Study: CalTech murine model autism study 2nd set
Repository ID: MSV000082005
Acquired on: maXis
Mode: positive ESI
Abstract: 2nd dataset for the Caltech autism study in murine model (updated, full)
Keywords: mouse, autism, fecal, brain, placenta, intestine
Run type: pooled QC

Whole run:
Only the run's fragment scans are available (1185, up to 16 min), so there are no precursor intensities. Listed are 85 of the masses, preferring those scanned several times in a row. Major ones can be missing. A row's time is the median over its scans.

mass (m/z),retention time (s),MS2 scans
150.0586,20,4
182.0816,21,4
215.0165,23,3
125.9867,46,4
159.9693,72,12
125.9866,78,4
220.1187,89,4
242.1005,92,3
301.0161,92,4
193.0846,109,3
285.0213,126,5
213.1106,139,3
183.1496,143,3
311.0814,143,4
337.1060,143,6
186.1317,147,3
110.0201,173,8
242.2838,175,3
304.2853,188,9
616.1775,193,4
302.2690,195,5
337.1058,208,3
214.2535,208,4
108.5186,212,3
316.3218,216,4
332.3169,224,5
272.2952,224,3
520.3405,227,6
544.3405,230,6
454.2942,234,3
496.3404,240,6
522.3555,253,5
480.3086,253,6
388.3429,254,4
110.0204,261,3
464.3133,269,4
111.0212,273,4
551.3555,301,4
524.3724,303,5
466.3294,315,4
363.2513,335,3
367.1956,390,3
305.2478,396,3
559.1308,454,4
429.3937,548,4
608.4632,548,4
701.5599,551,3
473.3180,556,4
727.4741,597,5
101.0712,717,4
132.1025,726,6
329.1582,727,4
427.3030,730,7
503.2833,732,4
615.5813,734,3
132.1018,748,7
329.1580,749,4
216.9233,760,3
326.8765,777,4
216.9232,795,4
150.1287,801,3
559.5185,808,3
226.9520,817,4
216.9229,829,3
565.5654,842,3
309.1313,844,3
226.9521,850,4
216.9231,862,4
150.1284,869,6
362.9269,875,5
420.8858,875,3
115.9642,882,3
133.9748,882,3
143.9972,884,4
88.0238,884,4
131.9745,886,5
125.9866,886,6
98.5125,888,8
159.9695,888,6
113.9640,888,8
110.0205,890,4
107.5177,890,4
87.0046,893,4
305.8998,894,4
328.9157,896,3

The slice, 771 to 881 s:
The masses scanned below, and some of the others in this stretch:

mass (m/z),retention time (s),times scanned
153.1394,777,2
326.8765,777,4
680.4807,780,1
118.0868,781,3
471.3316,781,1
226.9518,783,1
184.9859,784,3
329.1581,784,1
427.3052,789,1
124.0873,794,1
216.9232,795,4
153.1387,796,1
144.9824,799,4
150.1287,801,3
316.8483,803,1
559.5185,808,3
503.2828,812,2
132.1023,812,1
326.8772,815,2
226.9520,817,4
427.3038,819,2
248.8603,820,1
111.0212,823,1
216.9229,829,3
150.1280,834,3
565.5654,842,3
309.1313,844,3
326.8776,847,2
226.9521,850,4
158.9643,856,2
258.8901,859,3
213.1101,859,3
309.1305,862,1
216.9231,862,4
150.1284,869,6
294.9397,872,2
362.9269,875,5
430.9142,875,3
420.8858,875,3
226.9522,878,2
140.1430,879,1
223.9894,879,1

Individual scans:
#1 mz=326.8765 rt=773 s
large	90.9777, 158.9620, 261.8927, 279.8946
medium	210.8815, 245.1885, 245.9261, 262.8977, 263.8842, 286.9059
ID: Best ion formula, uncertain: C8H4Cl4NaO4+. Much of the strong signal is not assigned to this ion.

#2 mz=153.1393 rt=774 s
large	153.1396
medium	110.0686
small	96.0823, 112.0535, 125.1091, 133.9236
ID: Best ion formula, uncertain: C9H17N2+. A better scan would help confirm this.

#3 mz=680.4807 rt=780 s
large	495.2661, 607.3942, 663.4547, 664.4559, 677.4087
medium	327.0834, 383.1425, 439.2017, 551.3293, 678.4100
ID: [M+NH4]+ of C42H63O4P; probably Tris(2,4-di-tert-butylphenyl)phosphate, CC(C)(C)c1ccc(OP(=O)(Oc2ccc(C(C)(C)C)cc2C(C)(C)C)Oc2ccc(C(C)(C)C)cc2C(C)(C)C)c(C(C)(C)C)c1 or a near isomer. Estimated probability 0.78. Likely class: Organic phosphoric acids and derivatives.
Fragment ions: 663.4547 = C42H64O4P+ loss of NH3; 607.3942 = C38H56O4P+ loss of C4H11N; 551.3293 = C34H48O4P+ loss of C8H19N; 495.2661 = C30H40O4P+ loss of C12H27N; 439.2017 = C26H32O4P+; 383.1425 = C22H24O4P+
Candidates for C42H63O4P [M+NH4]+, with the chance of each: Tris(2,4-di-tert-butylphenyl)phosphate, CC(C)(C)c1ccc(OP(=O)(Oc2ccc(C(C)(C)C)cc2C(C)(C)C)Oc2ccc(C(C)(C)C)cc2C(C)(C)C)c(C(C)(C)C)c1 (36%); none of these (64%)

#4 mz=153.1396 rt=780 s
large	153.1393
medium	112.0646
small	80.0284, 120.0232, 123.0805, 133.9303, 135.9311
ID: Best ion formula, uncertain: C9H17N2+. A better scan would help confirm this.

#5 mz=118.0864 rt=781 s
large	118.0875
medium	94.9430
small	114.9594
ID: Best ion formula, uncertain: C5H12NO2+. A better scan would help confirm this.

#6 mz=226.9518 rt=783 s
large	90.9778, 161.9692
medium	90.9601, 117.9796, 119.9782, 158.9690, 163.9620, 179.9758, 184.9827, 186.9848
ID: Likely salt cluster ion. A better scan would help confirm this. Estimated probability 0.78.

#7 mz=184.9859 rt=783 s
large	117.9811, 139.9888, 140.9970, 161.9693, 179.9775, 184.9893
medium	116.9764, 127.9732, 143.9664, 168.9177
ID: Likely inorganic or metal-containing ion. Estimated probability 0.80.

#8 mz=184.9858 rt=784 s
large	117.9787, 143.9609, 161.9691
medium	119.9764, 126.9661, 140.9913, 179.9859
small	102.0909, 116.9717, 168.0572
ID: Likely inorganic or metal-containing ion. Estimated probability 0.80.

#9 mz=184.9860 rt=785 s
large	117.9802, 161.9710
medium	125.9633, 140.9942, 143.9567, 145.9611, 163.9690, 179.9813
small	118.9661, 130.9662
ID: Likely inorganic or metal-containing ion. Estimated probability 0.80.

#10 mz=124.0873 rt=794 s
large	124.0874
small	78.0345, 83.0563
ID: Best ion formula, uncertain: C6H10N3+. A better scan would help confirm this.

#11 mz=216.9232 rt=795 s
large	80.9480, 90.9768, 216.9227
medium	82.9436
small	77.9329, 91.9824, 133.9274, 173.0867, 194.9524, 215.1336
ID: Reads as salt cluster ion (C2O2ClF3Na3+). Estimated probability 0.97.

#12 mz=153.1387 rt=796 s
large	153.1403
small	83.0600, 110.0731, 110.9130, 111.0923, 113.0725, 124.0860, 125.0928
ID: Best ion formula, uncertain: C9H17N2+.

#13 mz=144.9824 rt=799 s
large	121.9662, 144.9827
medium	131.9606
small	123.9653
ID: Likely inorganic or metal-containing ion. Estimated probability 0.80.

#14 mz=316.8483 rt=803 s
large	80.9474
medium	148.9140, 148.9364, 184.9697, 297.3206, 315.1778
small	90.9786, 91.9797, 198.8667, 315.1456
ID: Likely inorganic or metal-containing ion. A better scan would help confirm this. Estimated probability 0.67.

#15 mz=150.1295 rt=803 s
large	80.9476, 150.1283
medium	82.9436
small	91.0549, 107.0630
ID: Ion formula C10H16N+; adduct and structure open.

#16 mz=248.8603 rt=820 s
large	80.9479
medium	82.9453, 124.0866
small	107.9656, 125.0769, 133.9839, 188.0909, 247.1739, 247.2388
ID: Likely inorganic or metal-containing ion. Estimated probability 0.80.

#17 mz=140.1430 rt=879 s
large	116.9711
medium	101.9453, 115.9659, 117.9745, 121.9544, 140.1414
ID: Best ion formula, uncertain: C9H18N+. A better scan would help confirm this.

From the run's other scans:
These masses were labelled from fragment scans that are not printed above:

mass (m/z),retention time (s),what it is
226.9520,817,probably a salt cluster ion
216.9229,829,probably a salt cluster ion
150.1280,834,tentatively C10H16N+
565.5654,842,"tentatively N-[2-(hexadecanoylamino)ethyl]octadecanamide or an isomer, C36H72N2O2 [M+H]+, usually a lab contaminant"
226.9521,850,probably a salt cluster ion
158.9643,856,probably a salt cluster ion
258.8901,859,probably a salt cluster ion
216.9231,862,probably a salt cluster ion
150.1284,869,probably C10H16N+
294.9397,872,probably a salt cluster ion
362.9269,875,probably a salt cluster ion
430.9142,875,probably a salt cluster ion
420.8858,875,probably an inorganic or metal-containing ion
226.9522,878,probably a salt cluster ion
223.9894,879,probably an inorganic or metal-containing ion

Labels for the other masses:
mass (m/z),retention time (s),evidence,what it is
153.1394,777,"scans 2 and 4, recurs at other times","tentatively C9H17N2+ (perhaps background, or a peak's tail)"
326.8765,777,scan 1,tentatively C8H4Cl4NaO4+ (the spectrum may be mixed)
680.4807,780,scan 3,"likely Tris(2,4-di-tert-butylphenyl)phosphate or an isomer, C42H63O4P [M+NH4]+, usually a lab contaminant"
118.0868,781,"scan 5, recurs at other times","tentatively C5H12NO2+ (perhaps background, or a peak's tail)"
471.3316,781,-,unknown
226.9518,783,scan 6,probably a salt cluster ion
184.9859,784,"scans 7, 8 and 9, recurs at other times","probably an inorganic or metal-containing ion (perhaps background, or a peak's tail)"
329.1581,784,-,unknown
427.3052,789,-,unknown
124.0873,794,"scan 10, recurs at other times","tentatively C6H10N3+ (perhaps background, or a peak's tail)"
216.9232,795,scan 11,probably a salt cluster ion
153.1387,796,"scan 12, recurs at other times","tentatively C9H17N2+ (perhaps background, or a peak's tail)"
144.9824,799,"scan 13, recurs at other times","probably an inorganic or metal-containing ion (perhaps background, or a peak's tail)"
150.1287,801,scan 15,probably C10H16N+
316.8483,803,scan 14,probably an inorganic or metal-containing ion
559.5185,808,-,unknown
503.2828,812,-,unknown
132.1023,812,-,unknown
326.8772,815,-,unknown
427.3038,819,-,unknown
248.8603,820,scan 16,probably an inorganic or metal-containing ion
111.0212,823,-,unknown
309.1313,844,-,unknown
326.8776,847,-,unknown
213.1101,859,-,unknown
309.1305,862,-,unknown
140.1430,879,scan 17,tentatively C9H18N+